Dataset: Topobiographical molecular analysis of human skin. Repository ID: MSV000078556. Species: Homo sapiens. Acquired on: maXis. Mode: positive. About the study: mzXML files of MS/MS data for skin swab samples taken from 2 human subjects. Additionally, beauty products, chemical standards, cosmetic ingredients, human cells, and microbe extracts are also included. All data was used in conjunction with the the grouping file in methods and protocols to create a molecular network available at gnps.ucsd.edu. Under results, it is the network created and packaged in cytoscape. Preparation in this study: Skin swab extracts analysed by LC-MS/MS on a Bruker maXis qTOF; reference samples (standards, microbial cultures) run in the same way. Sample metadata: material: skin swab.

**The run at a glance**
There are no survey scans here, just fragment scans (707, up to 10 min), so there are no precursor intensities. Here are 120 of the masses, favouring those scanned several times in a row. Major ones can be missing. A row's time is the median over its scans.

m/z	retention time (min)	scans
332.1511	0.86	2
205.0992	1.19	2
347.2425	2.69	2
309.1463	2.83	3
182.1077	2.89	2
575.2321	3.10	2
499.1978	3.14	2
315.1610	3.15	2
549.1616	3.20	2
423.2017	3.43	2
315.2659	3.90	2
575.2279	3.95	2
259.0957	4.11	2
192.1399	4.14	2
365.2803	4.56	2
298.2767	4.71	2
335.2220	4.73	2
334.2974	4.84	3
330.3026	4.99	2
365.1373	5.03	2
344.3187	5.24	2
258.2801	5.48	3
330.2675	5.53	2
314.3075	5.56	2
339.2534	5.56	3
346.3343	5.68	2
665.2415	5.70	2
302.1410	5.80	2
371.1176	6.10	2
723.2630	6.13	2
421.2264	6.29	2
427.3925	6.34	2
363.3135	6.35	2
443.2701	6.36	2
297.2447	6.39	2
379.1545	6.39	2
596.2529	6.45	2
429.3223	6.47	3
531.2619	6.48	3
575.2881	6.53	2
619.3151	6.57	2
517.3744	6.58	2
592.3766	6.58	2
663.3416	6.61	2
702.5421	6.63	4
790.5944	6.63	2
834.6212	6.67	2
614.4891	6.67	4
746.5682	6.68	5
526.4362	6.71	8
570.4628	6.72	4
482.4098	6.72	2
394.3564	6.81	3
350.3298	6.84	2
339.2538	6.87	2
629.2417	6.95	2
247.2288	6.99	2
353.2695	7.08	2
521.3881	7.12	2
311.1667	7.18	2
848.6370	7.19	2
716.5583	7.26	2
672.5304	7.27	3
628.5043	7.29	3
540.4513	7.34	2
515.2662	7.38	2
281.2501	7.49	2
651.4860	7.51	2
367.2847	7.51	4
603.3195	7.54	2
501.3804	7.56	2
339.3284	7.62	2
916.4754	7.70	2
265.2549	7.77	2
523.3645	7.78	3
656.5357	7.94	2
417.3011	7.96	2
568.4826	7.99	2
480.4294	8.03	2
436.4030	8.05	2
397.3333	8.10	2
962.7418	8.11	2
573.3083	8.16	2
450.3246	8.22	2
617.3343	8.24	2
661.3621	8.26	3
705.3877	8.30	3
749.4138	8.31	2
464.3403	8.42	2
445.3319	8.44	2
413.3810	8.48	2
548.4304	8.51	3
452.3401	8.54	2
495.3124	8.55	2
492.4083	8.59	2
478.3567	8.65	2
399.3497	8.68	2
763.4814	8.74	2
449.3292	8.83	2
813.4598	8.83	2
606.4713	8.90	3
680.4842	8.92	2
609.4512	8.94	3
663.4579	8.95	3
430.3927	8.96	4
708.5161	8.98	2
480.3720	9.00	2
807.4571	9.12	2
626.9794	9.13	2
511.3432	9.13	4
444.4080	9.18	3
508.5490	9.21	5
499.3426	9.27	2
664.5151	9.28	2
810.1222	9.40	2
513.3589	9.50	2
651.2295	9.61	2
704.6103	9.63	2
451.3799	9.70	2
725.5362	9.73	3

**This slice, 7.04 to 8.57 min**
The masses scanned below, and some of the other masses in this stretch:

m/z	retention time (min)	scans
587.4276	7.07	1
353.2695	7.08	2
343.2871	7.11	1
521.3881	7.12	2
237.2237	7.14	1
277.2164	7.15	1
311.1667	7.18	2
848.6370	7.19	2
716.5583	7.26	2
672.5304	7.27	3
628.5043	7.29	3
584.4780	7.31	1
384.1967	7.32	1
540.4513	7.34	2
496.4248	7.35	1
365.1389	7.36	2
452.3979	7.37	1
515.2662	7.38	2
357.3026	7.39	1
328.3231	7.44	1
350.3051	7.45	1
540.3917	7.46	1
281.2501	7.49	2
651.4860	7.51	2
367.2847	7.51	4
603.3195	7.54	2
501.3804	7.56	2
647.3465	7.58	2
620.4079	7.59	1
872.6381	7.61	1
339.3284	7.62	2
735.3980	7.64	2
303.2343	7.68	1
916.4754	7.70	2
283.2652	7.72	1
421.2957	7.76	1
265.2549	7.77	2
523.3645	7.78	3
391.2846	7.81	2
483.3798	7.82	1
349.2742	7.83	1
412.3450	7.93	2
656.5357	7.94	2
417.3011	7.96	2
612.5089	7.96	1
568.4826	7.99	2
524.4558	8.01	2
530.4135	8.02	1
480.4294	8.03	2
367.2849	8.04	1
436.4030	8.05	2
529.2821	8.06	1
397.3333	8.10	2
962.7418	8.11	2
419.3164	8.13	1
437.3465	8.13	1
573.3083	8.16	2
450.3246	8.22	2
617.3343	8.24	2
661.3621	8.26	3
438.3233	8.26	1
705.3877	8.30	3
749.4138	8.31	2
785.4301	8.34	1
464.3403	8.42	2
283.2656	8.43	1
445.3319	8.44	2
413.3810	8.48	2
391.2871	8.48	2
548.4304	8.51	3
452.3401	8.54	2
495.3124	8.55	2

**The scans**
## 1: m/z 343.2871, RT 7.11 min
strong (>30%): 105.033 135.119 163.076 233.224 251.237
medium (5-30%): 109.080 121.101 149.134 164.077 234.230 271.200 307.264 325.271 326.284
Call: Tentative composition C20H39O4+. A better scan would help confirm this.

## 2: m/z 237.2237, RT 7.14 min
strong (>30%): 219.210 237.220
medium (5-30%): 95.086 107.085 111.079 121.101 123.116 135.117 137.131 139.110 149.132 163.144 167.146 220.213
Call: Peaks explained: 219.210 C16H27+, 149.132 C11H17+, 135.117 C10H15+, 121.101 C9H13+. Tentative composition C16H29O+.
Ranked candidates for C16H28O [M+H]+:
  0.46 Ambroxide, CC1(C)CCCC2(C)C1CCC1(C)OCCC12
  0.04 2,5,5-trimethyl-3-(6-methylhepta-1,5-dien-2-yl)oxane, C=C(CCC=C(C)C)C1CC(C)(C)COC1C
  0.50 something else

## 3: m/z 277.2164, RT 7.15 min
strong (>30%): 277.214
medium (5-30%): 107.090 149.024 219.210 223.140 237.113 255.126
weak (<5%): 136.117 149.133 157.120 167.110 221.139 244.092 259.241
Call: Tentative composition C18H29O2+. A better scan would help confirm this.

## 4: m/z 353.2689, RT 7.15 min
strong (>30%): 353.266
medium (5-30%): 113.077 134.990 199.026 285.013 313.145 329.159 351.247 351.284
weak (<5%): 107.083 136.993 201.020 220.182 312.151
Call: Tentative composition C21H37O4+. A better scan would help confirm this.

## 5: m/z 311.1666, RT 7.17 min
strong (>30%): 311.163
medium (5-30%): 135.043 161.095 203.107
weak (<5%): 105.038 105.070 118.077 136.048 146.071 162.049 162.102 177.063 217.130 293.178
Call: [M+H]+ of C20H22O3; best candidate, uncertain: Avobenzone, COc1ccc(C(=O)CC(=O)c2ccc(C(C)(C)C)cc2)cc1.
Ranked candidates for C20H22O3 [M+H]+:
  0.56 Avobenzone, COc1ccc(C(=O)CC(=O)c2ccc(C(C)(C)C)cc2)cc1
  0.44 something else

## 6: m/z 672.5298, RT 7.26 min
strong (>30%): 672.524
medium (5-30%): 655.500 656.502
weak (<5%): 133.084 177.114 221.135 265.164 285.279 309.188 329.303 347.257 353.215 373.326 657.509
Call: Ion formula C34H74NO11+; adduct and structure open. Likely class: Organooxygen compounds.

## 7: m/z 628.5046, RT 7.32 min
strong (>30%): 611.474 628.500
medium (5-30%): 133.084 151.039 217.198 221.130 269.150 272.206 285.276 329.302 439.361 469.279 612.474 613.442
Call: Tentative composition C32H70NO10+. A better scan would help confirm this.

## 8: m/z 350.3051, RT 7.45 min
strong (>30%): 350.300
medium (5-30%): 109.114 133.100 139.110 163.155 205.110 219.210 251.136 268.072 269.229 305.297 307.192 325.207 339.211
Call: Tentative composition C20H41NNaO2+. This ion alone may not settle the call.

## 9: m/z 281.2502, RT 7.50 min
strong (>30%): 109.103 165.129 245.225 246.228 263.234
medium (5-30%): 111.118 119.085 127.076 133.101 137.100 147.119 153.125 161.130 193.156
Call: Ion formula C18H33O2+; adduct and structure open.

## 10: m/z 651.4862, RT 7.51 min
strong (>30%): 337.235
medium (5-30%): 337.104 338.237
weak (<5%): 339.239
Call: Tentative composition C36H68NaO8+. A better scan would help confirm this.

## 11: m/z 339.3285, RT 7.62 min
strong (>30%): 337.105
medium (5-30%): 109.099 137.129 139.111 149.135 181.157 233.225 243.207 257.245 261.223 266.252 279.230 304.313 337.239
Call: Tentative composition C22H43O2+. A better scan would help confirm this. Much of the strong signal is not assigned to this ion.

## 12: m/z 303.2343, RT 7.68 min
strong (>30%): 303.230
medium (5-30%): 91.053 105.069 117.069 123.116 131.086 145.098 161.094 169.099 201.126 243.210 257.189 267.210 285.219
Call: Peaks explained: 285.219 C20H29O+, 257.189 C18H25O+, 161.094 C11H13O+, 131.086 C10H11+. Ion formula C20H31O2+; adduct and structure open.

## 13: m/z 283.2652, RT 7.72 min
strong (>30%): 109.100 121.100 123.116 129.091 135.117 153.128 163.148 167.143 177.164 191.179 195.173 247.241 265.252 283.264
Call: Fragments: 265.252 C18H33O+, 247.241 C18H31+. Likely the lipid FA 18:1 (C18H34O2, [M+H]+).

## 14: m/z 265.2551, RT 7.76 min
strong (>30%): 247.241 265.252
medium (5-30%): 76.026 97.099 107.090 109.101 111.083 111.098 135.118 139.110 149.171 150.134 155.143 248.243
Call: Elutes with scan 13, and together they fit one molecule, C18H34O2, as [M+H]+ there and [M+H-H2O]+ here. So this ion is probably C18H33O+.

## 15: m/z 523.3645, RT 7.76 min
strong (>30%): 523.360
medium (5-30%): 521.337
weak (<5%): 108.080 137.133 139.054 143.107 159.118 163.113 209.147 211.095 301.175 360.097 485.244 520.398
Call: Tentative composition C28H52NaO7+. This ion alone may not settle the call.

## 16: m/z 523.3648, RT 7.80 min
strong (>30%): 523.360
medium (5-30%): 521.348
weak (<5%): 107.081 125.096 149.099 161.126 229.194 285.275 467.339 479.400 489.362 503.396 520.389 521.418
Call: Tentative composition C28H52NaO7+. This ion alone may not settle the call.

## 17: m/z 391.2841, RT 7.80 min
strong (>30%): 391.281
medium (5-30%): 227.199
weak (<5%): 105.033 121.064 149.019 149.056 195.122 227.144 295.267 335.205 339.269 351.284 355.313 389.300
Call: Tentative composition C22H40NaO4+. This ion alone may not settle the call.

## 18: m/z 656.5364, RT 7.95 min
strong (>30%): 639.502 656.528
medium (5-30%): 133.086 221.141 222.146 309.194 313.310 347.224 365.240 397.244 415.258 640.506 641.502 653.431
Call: Tentative composition C34H74NO10+. A better scan would help confirm this.

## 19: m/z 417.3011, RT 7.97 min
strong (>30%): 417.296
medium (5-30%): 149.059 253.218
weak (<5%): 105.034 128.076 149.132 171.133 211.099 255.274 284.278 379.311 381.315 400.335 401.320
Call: Tentative composition C24H42NaO4+. This ion alone may not settle the call.

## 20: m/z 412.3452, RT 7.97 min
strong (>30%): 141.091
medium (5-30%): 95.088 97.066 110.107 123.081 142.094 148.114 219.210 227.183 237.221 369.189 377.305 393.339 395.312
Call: Tentative composition C24H46NO4+. A better scan would help confirm this.

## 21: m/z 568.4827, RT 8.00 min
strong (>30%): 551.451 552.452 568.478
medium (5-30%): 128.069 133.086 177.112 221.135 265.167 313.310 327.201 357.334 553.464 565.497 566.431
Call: Tentatively CCCCCCCCCCCCCCCCOCCOCCOCCOCCOCCOCCOCCO or a related isomer (C30H62O8, [M+NH4]+). A better scan would help confirm this.

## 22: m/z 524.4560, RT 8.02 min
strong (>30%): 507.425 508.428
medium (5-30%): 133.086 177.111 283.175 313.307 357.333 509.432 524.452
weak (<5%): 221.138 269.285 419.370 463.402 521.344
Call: Tentatively CCCCCCCCCCCCCCCCOCCOCCOCCOCCOCCOCCO or a related isomer (C28H58O7, [M+NH4]+). Likely class: Organooxygen compounds.

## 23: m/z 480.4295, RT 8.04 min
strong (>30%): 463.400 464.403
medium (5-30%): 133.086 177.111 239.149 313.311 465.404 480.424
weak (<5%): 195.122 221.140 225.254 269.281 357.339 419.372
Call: Likely formula C26H54O6 ([M+NH4]+, ion C26H58NO6+).
Ranked candidates for C26H54O6 [M+NH4]+:
  0.48 2-[2-[2-[2-(2-hexadecoxyethoxy)ethoxy]ethoxy]ethoxy]ethanol, CCCCCCCCCCCCCCCCOCCOCCOCCOCCOCCO
  0.52 something else

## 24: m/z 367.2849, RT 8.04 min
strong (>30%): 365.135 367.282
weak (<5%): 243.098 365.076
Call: Ion formula C20H40NaO4+; adduct and structure open. This ion alone may not settle the call. Much of the strong signal is not assigned to this ion.

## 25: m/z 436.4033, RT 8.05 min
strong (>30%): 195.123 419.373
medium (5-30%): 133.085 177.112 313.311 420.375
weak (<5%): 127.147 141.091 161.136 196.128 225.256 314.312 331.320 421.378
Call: Likely formula C24H50O5 ([M+NH4]+, ion C24H54NO5+).
Ranked candidates for C24H50O5 [M+NH4]+:
  0.50 2-[2-[2-(2-hexadecoxyethoxy)ethoxy]ethoxy]ethanol, CCCCCCCCCCCCCCCCOCCOCCOCCOCCO
  0.50 something else

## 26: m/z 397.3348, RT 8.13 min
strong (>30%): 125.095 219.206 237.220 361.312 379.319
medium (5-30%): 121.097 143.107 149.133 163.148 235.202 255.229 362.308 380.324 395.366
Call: Assigned product ions: 379.319 C24H43O3+, 237.220 C16H29O+, 125.095 C8H13O+. Tentative composition C24H45O4+.

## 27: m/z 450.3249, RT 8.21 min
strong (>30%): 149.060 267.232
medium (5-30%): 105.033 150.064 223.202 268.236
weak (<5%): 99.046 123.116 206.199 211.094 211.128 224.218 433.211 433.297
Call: Likely formula C26H40O5 ([M+NH4]+, ion C26H44NO5+).

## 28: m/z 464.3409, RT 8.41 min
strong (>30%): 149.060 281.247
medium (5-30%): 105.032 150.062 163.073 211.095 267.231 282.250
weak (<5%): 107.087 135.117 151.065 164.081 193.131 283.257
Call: Likely formula C27H42O5 ([M+NH4]+, ion C27H46NO5+). Likely class: Benzene and substituted derivatives.
Ranked candidates for C27H42O5 [M+NH4]+:
  0.22 CCCCCCC=CCCCCCCCC(=O)OCCOCCOC(=O)c1ccccc1 (in silico)
  0.78 something else

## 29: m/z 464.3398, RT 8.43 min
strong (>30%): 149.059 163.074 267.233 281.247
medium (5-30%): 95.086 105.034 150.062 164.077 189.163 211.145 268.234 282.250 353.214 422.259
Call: Tentative composition C27H46NO5+. This ion alone may not settle the call.

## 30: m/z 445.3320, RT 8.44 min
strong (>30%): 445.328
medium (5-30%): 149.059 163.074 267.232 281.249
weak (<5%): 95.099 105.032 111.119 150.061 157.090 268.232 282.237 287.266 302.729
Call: Tentative composition C26H46NaO4+. This ion alone may not settle the call.

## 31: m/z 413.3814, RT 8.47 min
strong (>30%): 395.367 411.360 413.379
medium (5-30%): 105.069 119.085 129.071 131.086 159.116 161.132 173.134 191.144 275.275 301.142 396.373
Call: Tentative composition C29H49O+.

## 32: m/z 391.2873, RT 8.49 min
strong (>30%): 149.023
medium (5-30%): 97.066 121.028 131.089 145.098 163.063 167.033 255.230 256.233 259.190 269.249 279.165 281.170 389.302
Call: Likely formula C24H38O4 ([M+H]+, ion C24H39O4+). Likely class: Benzene and substituted derivatives.
Ranked candidates for C24H38O4 [M+H]+:
  0.04 Dioctyl Phthalate, CCCCCCCCOC(=O)c1ccccc1C(=O)OCCCCCCCC
  0.03 CCCCCCC(C)OC(=O)c1ccccc1C(=O)OC(C)CCCCCC
  0.03 2-O-octan-3-yl 1-O-octyl benzene-1,2-dicarboxylate, CCCCCCCCOC(=O)c1ccccc1C(=O)OC(CC)CCCCC
  0.90 something else

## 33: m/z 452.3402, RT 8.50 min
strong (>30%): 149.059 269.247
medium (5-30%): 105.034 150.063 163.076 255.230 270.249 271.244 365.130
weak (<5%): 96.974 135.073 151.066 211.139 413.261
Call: Likely formula C26H42O5 ([M+NH4]+, ion C26H46NO5+).
Ranked candidates for C26H42O5 [M+NH4]+:
  0.08 CCCCCCCCCCCCCCC(=O)OCCOCCOC(=O)c1ccccc1 (in silico)
  0.03 CCCCCCCCCCCCCC(=O)OCC(C)OCCOC(=O)c1ccccc1 (in silico)
  0.89 something else

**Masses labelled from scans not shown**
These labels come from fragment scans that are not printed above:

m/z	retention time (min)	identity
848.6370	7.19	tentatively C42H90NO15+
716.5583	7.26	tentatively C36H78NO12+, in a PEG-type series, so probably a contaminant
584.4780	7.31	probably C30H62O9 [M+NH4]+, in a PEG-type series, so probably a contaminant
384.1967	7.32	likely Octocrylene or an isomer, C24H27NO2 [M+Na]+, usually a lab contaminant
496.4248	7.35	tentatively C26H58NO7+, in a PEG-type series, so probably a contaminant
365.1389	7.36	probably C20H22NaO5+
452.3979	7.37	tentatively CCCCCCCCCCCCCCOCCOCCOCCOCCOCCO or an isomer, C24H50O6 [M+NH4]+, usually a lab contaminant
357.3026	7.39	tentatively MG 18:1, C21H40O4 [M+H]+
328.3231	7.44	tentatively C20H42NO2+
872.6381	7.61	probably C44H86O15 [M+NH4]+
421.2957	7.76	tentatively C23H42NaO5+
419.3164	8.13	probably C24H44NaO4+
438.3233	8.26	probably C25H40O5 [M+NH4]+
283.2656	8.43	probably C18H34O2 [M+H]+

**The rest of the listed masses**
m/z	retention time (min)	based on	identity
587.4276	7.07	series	probably an ethoxylated polymer, one of a series 44.026 Da apart in neutral mass
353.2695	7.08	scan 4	tentatively C21H37O4+
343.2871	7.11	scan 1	tentatively C20H39O4+
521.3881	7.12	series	probably an ethoxylated polymer, one of a series 44.026 Da apart in neutral mass
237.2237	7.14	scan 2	tentatively C16H29O+
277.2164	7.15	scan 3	tentatively C18H29O2+
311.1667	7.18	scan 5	tentatively Avobenzone, C20H22O3 [M+H]+
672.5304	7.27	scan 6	C34H74NO11+, in a PEG-type series, so probably a contaminant
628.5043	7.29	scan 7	tentatively C32H70NO10+, in a PEG-type series, so probably a contaminant
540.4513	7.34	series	probably an ethoxylated polymer, one of a series 44.026 Da apart in neutral mass
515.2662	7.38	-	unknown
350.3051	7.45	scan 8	tentatively C20H41NNaO2+
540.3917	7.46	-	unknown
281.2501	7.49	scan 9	C18H33O2+
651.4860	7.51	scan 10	tentatively C36H68NaO8+
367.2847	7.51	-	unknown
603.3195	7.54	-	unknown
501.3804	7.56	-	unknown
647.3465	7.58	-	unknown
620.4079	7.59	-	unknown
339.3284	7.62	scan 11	tentatively C22H43O2+ (the spectrum may be mixed)
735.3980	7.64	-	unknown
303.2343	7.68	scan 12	C20H31O2+
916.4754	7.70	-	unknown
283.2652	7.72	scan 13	likely FA 18:1, C18H34O2 [M+H]+
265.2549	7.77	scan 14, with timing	probably [M+H-H2O]+ of the molecule that gives 283.2652 (likely FA 18:1)
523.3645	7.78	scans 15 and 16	tentatively C28H52NaO7+
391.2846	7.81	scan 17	tentatively C22H40NaO4+
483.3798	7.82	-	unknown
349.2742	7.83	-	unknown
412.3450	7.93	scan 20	tentatively C24H46NO4+
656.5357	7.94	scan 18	tentatively C34H74NO10+, in a PEG-type series, so probably a contaminant
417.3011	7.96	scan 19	tentatively C24H42NaO4+
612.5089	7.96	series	probably an ethoxylated polymer, one of a series 44.026 Da apart in neutral mass
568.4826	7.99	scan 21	tentatively CCCCCCCCCCCCCCCCOCCOCCOCCOCCOCCOCCOCCO or an isomer, C30H62O8 [M+NH4]+, usually a lab contaminant
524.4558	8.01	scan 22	tentatively CCCCCCCCCCCCCCCCOCCOCCOCCOCCOCCOCCO or an isomer, C28H58O7 [M+NH4]+, usually a lab contaminant
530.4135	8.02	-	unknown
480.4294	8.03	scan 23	probably C26H54O6 [M+NH4]+, in a PEG-type series, so probably a contaminant
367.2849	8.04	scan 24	probably C20H40NaO4+ (the spectrum may be mixed)
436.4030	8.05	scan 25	probably C24H50O5 [M+NH4]+, in a PEG-type series, so probably a contaminant
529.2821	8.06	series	probably an ethoxylated polymer, one of a series 44.026 Da apart in neutral mass
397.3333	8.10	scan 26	tentatively C24H45O4+
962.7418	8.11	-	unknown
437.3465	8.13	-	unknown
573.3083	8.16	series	probably an ethoxylated polymer, one of a series 44.026 Da apart in neutral mass
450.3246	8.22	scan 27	probably C26H40O5 [M+NH4]+
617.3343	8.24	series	probably an ethoxylated polymer, one of a series 44.026 Da apart in neutral mass
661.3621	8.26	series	probably an ethoxylated polymer, one of a series 44.026 Da apart in neutral mass
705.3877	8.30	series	probably an ethoxylated polymer, one of a series 44.026 Da apart in neutral mass
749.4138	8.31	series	probably an ethoxylated polymer, one of a series 44.026 Da apart in neutral mass
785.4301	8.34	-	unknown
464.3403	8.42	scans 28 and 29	probably C27H42O5 [M+NH4]+
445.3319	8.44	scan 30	tentatively C26H46NaO4+
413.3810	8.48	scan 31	tentatively C29H49O+
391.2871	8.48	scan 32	probably C24H38O4 [M+H]+
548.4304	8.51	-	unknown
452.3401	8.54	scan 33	probably C26H42O5 [M+NH4]+
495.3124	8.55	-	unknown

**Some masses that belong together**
- At 7.72 min, 2 masses probably come from one molecule, likely FA 18:1 (C18H34O2): 283.2652 [M+H]+ and 265.2549 [M+H-H2O]+.